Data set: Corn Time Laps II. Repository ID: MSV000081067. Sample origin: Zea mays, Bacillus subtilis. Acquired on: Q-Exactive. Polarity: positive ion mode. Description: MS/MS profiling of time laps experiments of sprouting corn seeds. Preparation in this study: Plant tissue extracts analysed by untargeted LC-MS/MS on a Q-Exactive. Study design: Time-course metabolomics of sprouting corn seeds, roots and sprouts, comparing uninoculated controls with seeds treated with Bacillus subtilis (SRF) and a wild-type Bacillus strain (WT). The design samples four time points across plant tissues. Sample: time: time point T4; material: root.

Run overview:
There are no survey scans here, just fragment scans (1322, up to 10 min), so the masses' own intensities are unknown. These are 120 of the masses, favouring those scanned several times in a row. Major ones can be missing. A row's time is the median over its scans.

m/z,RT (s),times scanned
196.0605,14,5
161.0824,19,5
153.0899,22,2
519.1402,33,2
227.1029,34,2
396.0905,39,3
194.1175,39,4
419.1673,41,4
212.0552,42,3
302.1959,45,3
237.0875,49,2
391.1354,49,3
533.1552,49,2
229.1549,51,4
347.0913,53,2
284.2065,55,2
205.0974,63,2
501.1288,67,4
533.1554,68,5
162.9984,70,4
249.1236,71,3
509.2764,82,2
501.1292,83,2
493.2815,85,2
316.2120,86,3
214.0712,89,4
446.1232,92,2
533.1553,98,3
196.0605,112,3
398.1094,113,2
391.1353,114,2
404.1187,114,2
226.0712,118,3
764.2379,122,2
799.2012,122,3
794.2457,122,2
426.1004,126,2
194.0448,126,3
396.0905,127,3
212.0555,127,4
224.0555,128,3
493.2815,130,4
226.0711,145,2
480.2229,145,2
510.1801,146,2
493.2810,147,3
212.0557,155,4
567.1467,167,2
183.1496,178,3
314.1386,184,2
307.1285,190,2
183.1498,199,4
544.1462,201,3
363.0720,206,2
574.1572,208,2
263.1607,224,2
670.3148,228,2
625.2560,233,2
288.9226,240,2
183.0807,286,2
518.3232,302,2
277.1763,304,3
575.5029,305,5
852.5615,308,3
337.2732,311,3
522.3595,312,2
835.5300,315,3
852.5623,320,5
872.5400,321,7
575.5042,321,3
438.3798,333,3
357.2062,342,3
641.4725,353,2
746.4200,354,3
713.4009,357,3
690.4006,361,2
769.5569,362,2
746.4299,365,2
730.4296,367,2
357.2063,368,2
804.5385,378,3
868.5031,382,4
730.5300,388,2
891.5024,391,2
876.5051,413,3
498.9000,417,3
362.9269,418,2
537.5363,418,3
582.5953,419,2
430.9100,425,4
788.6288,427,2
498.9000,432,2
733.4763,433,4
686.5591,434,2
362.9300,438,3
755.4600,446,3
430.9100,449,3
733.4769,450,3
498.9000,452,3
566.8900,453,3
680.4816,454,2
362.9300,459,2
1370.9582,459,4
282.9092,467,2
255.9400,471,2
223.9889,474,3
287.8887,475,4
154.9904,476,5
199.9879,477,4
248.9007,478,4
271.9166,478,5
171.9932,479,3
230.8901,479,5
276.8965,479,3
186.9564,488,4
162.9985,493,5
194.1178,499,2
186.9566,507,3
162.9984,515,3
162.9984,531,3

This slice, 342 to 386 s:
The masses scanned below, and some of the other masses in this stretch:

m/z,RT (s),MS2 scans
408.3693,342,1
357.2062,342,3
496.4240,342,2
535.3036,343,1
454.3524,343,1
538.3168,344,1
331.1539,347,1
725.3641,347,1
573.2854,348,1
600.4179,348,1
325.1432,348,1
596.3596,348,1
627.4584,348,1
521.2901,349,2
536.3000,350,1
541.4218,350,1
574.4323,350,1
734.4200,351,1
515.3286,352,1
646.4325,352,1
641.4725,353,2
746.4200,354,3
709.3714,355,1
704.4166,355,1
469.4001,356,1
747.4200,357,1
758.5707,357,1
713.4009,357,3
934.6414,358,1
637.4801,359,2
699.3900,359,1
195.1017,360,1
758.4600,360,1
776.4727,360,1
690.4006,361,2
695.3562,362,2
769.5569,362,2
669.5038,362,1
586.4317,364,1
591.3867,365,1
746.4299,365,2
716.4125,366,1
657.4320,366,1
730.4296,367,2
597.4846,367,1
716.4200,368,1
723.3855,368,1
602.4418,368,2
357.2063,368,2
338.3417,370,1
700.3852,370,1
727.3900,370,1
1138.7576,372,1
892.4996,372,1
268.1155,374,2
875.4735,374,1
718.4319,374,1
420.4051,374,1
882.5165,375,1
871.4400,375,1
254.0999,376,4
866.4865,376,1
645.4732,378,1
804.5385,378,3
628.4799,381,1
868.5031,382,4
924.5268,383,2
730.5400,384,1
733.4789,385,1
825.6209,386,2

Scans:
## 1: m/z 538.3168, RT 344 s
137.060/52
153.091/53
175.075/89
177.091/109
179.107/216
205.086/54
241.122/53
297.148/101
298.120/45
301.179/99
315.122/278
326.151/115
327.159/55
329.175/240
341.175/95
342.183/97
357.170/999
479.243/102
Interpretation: Tentatively COc1cc(C(C)C)c(Oc2c(C)c(OC)cc(C(C)C)c2OC2=C(C)C(=O)C=C(C(C)C)C2=O)cc1C or a related isomer (C32H40O6, [M+NH4]+).
Structure candidates for C32H40O6 [M+NH4]+, most likely first: COc1cc(C(C)C)c(Oc2c(C)c(OC)cc(C(C)C)c2OC2=C(C)C(=O)C=C(C(C)C)C2=O)cc1C: 40%; none of these: 60%
Annotated peaks: 137.060 C8H9O2+; 153.091 C9H13O2+; 175.075 C11H11O2+; 177.091 C11H13O2+; 179.107 C11H15O2+; 205.086 C12H13O3+; 241.122 C16H17O2+; 297.148 C19H21O3+; 301.179 C19H25O3+; 315.122 C18H19O5+; 326.151 C20H22O4+•; 327.159 C20H23O4+; 329.175 C20H25O4+; 341.175 C21H25O4+; 357.170 C21H25O5+; 479.243 C29H35O6+ loss of C3H9N

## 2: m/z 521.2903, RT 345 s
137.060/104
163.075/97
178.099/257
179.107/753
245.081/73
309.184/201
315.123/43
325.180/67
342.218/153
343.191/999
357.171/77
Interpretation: Comes out with scan 1, and the two masses fit one molecule, C32H40O6, as [M+NH4]+ there and [M+H]+ here. That would make the ion C32H41O6+.
Annotated peaks: 137.060 C8H9O2+; 163.075 C10H11O2+; 178.099 C11H14O2+•; 179.107 C11H15O2+; 245.081 C14H13O4+; 309.184 C21H25O2+; 315.123 C18H19O5+; 325.180 C21H25O3+; 342.218 C22H30O3+•; 343.191 C21H27O4+; 357.171 C21H25O5+

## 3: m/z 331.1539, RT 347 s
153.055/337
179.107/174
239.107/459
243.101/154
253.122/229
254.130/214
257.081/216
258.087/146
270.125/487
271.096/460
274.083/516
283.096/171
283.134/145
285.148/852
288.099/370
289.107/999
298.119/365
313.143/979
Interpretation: Ion formula C19H23O5+; adduct and structure open.
Annotated peaks: 153.055 C8H9O3+; 179.107 C11H15O2+; 239.107 C16H15O2+ loss of C3H8O3; 243.101 C15H15O3+ loss of C4H8O2; 253.122 C17H17O2+ loss of C2H6O3; 254.130 C17H18O2+•; 257.081 C15H13O4+ loss of C4H10O; 270.125 C17H18O3+•; 271.096 C16H15O4+ loss of C3H8O; 274.083 C15H14O5+•; 283.096 C17H15O4+; 283.134 C18H19O3+ loss of CH4O2; 285.148 C18H21O3+ loss of CH2O2; 288.099 C16H16O5+•; 289.107 C16H17O5+ loss of C3H6; 298.119 C18H18O4+•; 313.143 C19H21O4+ loss of H2O

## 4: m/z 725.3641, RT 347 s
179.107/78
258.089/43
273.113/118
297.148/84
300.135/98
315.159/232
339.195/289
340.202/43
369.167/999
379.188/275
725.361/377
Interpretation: Formula candidates: C39H53N2O11+, score 0.08. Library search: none.

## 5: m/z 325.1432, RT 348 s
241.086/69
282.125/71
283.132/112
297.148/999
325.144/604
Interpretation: Ion formula C20H21O4+; adduct and structure open.
Annotated peaks: 241.086 C15H13O3+ loss of C5H8O; 283.132 C18H19O3+ loss of C2H2O; 297.148 C19H21O3+ loss of CO; 325.144 precursor

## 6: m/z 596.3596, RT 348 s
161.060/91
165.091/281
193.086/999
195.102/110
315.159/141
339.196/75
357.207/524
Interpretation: Formula candidates: C35H50NO7+, score 0.67. If C35H50NO7+: assigned product ions: 357.207 C22H29O4+, 339.196 C22H27O3+, 315.159 C19H23O4+, 195.102 C11H15O3+, 193.086 C11H13O3+, 165.091 C10H13O2+, 161.060 C10H9O2+. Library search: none.

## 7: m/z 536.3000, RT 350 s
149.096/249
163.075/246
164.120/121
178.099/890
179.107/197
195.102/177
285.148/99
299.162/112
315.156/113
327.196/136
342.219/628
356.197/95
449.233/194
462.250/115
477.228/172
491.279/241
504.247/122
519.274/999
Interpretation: Losses from the precursor: NH3 to 519.274, CH3NO to 491.279, C3H9N to 477.228. Low-mass fragments fit 149.096 C10H13O+. Formula candidates: C25H47NO9P+, score 0.41. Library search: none.

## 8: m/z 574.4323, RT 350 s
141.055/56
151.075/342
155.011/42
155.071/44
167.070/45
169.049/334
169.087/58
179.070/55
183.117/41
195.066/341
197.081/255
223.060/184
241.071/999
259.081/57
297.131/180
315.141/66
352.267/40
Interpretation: Likely formula C31H56O8 ([M+NH4]+, ion C31H60NO8+).
Annotated peaks: 141.055 C7H9O3+; 151.075 C9H11O2+; 155.071 C8H11O3+; 167.070 C9H11O3+; 169.049 C8H9O4+; 169.087 C9H13O3+; 179.070 C10H11O3+; 183.117 C14H15+; 195.066 C10H11O4+; 197.081 C10H13O4+; 223.060 C11H11O5+; 241.071 C11H13O6+; 259.081 C11H15O7+

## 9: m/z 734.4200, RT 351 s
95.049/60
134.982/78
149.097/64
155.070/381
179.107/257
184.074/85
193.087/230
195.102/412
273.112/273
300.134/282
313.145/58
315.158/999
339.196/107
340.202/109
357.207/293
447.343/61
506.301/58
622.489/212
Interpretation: Formula candidates: C34H66NNaO12P+, score 0.38. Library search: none.

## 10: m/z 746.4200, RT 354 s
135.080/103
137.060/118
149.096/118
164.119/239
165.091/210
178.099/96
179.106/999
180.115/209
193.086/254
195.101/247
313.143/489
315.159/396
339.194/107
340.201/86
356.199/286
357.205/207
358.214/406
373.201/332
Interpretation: Low-mass fragments fit 149.096 C10H13O+. No formula scored well. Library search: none.

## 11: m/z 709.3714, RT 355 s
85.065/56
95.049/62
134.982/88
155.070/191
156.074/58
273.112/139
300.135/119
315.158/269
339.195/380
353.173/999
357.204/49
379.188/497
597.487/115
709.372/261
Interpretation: Low-mass fragments fit 155.070 C8H11O3+, 95.049 C6H7O+, 85.065 C5H9O+. No formula scored well. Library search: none.

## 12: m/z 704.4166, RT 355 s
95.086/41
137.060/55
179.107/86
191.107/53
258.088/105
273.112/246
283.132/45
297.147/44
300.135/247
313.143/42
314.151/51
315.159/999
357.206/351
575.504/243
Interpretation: Formula candidates: C42H58NO8+, score 0.31. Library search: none.

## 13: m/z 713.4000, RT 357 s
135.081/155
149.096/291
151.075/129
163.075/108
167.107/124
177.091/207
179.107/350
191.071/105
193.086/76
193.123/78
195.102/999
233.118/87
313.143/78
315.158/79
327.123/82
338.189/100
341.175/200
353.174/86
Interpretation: Low-mass fragments fit 149.096 C10H13O+, 135.081 C9H11O+. Formula candidates: C39H57N2O10+, score 0.09. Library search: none.

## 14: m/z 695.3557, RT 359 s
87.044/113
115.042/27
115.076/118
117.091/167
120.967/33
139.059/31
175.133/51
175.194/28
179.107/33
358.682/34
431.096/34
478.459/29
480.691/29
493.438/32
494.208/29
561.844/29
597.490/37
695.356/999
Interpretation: Low-mass fragments fit 117.091 C6H13O2+, 115.076 C6H11O2+, 87.044 C4H7O2+. No formula scored well. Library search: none.

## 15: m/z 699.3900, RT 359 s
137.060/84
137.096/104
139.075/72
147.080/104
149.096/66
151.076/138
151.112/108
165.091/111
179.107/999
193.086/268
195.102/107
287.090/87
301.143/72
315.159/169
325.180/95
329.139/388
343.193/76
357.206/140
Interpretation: Low-mass fragments fit 151.112 C10H15O+, 151.076 C9H11O2+, 149.096 C10H13O+, 137.096 C9H13O+. Formula candidates: C43H55O8+, score 0.44. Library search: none.

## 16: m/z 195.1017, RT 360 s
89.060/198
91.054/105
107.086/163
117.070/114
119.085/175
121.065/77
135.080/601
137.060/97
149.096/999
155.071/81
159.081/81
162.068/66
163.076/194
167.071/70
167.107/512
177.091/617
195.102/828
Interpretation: Ion formula C11H15O3+; adduct and structure open.
Annotated peaks: 91.054 C7H7+; 107.086 C8H11+ loss of C3H4O3; 117.070 C9H9+ loss of C2H6O3; 119.085 C9H11+ loss of C2H4O3; 121.065 C8H9O+ loss of C3H6O2; 135.080 C9H11O+ loss of C2H4O2; 137.060 C8H9O2+ loss of C3H6O; 149.096 C10H13O+ loss of CH2O2; 155.071 C8H11O3+ loss of C3H4; 159.081 C11H11O+ loss of 2 H2O; 163.076 C10H11O2+ loss of CH4O; 167.071 C9H11O3+ loss of C2H4; 167.107 C10H15O2+ loss of CO; 177.091 C11H13O2+ loss of H2O; 195.102 precursor

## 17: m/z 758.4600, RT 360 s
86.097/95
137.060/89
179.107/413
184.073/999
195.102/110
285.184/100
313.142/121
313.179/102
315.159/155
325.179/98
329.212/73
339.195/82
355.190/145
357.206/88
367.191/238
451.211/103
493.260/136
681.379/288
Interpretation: Low-mass fragments fit 86.097 C5H12N+. Formula candidates: C39H69NO11P+, score 0.24. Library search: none.

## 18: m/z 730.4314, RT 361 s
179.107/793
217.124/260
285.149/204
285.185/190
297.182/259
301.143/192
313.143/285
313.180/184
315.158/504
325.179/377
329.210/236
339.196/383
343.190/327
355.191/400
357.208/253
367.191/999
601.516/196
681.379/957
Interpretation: Formula candidates: C44H60NO8+, score 0.20. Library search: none.

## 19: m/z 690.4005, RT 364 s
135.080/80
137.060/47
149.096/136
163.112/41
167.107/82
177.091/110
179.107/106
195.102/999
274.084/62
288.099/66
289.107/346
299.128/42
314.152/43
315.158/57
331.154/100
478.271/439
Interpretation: Low-mass fragments fit 149.096 C10H13O+, 135.080 C9H11O+. Formula candidates: C41H56NO8+, score 0.43. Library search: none.

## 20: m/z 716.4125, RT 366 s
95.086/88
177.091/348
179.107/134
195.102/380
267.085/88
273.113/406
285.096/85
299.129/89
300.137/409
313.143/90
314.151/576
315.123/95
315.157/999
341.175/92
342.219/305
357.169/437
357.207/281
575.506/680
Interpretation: Low-mass fragments fit 95.086 C7H11+. No formula scored well. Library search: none.

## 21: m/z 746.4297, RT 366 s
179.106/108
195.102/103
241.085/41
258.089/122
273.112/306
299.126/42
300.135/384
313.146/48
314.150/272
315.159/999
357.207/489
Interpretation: Formula candidates: C35H65NNaO14+, score 0.16. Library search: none.

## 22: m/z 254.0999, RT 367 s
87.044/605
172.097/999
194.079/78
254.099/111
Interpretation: Tentatively 2-[acetyl(2-acetyloxyethyl)amino]ethyl acetate, CC(=O)OCCN(CCOC(C)=O)C(C)=O (C10H17NO5, [M+Na]+). Class: Carboxylic acids and derivatives.
Structure candidates for C10H17NO5 [M+Na]+, most likely first: 2-[acetyl(2-acetyloxyethyl)amino]ethyl acetate, CC(=O)OCCN(CCOC(C)=O)C(C)=O: 65%; none of these: 35%
Annotated peaks: 87.044 C4H7O2+; 172.097 C8H14NO3+ loss of C2H3NaO2; 194.079 C8H13NNaO3+ loss of C2H4O2; 254.099 precursor

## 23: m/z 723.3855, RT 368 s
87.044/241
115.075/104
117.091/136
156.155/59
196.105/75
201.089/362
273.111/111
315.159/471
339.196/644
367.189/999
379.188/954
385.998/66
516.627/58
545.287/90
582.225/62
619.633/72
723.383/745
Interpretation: Low-mass fragments fit 117.091 C6H13O2+, 115.075 C6H11O2+, 87.044 C4H7O2+. Formula candidates: C38H60O11P+, score 0.13. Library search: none.

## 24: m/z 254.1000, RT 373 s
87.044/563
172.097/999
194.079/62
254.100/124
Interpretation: Tentatively 2-[acetyl(2-acetyloxyethyl)amino]ethyl acetate, CC(=O)OCCN(CCOC(C)=O)C(C)=O (C10H17NO5, [M+Na]+). Class: Carboxylic acids and derivatives.
Structure candidates for C10H17NO5 [M+Na]+, most likely first: 2-[acetyl(2-acetyloxyethyl)amino]ethyl acetate, CC(=O)OCCN(CCOC(C)=O)C(C)=O: 65%; none of these: 35%
Annotated peaks: 87.044 C4H7O2+; 172.097 C8H14NO3+ loss of C2H3NaO2; 194.079 C8H13NNaO3+ loss of C2H4O2; 254.100 precursor

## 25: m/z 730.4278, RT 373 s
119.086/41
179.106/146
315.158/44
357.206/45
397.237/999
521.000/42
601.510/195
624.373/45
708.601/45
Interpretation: Formula candidates: C39H60N3O10+, score 0.08. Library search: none.

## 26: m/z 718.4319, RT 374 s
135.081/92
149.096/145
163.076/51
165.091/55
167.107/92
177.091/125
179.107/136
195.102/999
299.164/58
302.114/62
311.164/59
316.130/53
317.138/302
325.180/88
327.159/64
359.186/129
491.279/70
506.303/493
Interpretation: Low-mass fragments fit 149.096 C10H13O+, 135.081 C9H11O+. Formula candidates: C43H60NO8+, score 0.42. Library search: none.

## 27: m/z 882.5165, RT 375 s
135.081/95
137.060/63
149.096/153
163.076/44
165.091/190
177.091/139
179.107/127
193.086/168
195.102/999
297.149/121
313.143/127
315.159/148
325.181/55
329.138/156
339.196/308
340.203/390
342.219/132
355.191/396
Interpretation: Low-mass fragments fit 149.096 C10H13O+, 135.081 C9H11O+. No formula scored well. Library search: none.

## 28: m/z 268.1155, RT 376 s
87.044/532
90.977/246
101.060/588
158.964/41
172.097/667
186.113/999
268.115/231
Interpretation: Likely formula C11H19NO5 ([M+Na]+, ion C11H19NNaO5+). This ion alone may not settle the call.
Annotated peaks: 87.044 C4H7O2+; 101.060 C5H9O2+; 172.097 C8H14NO3+ loss of C3H5NaO2; 186.113 C9H16NO3+ loss of C2H3NaO2; 268.115 precursor

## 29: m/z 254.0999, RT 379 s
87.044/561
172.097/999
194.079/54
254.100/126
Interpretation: Tentatively 2-[acetyl(2-acetyloxyethyl)amino]ethyl acetate, CC(=O)OCCN(CCOC(C)=O)C(C)=O (C10H17NO5, [M+Na]+). Class: Carboxylic acids and derivatives.
Structure candidates for C10H17NO5 [M+Na]+, most likely first: 2-[acetyl(2-acetyloxyethyl)amino]ethyl acetate, CC(=O)OCCN(CCOC(C)=O)C(C)=O: 65%; none of these: 35%
Annotated peaks: 87.044 C4H7O2+; 172.097 C8H14NO3+ loss of C2H3NaO2; 194.079 C8H13NNaO3+ loss of C2H4O2; 254.100 precursor

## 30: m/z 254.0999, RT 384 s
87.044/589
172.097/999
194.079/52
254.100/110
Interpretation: Tentatively 2-[acetyl(2-acetyloxyethyl)amino]ethyl acetate, CC(=O)OCCN(CCOC(C)=O)C(C)=O (C10H17NO5, [M+Na]+). Class: Carboxylic acids and derivatives.
Structure candidates for C10H17NO5 [M+Na]+, most likely first: 2-[acetyl(2-acetyloxyethyl)amino]ethyl acetate, CC(=O)OCCN(CCOC(C)=O)C(C)=O: 65%; none of these: 35%
Annotated peaks: 87.044 C4H7O2+; 172.097 C8H14NO3+ loss of C2H3NaO2; 194.079 C8H13NNaO3+ loss of C2H4O2; 254.100 precursor

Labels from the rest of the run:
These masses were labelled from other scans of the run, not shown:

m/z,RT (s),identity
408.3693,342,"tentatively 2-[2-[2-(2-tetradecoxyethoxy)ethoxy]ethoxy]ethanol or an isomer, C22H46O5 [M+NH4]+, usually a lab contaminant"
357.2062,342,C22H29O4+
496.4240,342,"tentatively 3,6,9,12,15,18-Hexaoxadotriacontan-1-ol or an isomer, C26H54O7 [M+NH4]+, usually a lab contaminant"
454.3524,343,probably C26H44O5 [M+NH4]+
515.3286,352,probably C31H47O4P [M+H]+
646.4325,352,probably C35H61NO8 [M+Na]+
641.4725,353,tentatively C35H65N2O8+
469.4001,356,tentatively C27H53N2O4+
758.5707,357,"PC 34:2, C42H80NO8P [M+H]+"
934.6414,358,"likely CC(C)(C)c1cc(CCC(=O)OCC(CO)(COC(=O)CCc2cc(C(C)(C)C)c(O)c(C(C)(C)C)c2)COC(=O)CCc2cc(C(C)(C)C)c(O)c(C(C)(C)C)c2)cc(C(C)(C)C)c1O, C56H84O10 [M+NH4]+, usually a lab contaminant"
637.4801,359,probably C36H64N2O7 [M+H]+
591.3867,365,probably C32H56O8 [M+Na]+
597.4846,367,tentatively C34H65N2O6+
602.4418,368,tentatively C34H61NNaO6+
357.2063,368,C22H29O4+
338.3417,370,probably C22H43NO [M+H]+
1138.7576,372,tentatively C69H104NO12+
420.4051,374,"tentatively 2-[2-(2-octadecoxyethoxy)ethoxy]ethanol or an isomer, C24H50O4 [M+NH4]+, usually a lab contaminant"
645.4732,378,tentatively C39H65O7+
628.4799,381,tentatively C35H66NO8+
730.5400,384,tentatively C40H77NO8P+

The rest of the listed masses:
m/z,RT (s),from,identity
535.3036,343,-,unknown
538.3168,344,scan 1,"tentatively COc1cc(C(C)C)c(Oc2c(C)c(OC)cc(C(C)C)c2OC2=C(C)C(=O)C=C(C(C)C)C2=O)cc1C or an isomer, C32H40O6 [M+NH4]+"
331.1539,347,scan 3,C19H23O5+
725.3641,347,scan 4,unknown
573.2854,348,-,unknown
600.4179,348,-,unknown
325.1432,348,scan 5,C20H21O4+
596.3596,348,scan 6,unknown
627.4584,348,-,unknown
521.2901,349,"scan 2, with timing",probably [M+H]+ of the molecule that gives 538.3168 (C32H40O6)
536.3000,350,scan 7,unknown
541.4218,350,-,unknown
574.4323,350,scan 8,probably C31H56O8 [M+NH4]+
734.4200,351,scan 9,unknown
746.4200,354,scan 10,unknown
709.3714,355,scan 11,unknown
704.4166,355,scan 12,unknown
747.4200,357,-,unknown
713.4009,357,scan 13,unknown
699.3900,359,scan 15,unknown
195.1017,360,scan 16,C11H15O3+
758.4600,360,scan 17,unknown
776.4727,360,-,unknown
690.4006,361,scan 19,unknown
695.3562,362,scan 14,unknown
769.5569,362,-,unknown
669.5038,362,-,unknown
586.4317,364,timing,probably [M+NH4]+ of the molecule that gives 591.3867 (C32H56O8)
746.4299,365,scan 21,unknown
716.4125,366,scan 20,unknown
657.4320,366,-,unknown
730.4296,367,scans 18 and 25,unknown
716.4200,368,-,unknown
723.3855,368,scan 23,unknown
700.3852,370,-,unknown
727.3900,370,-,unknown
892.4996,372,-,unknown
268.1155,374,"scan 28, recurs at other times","probably C11H19NO5 [M+Na]+ (perhaps background, or a peak's tail)"
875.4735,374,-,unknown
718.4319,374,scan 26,unknown
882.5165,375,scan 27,unknown
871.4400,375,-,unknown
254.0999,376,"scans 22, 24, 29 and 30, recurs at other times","tentatively 2-[acetyl(2-acetyloxyethyl)amino]ethyl acetate, C10H17NO5 [M+Na]+, usually a lab contaminant (perhaps background, or a peak's tail)"
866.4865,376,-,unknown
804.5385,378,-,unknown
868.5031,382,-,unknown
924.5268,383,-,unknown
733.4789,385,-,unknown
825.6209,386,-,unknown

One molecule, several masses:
- At 344 s, 2 masses probably come from one molecule, tentatively COc1cc(C(C)C)c(Oc2c(C)c(OC)cc(C(C)C)c2OC2=C(C)C(=O)C=C(C(C)C)C2=O)cc1C or an isomer (C32H40O6): 538.3168 [M+NH4]+ and 521.2901 [M+H]+.
- At 365 s, 2 masses probably come from one molecule, C32H56O8: 591.3867 [M+Na]+ and 586.4317 [M+NH4]+.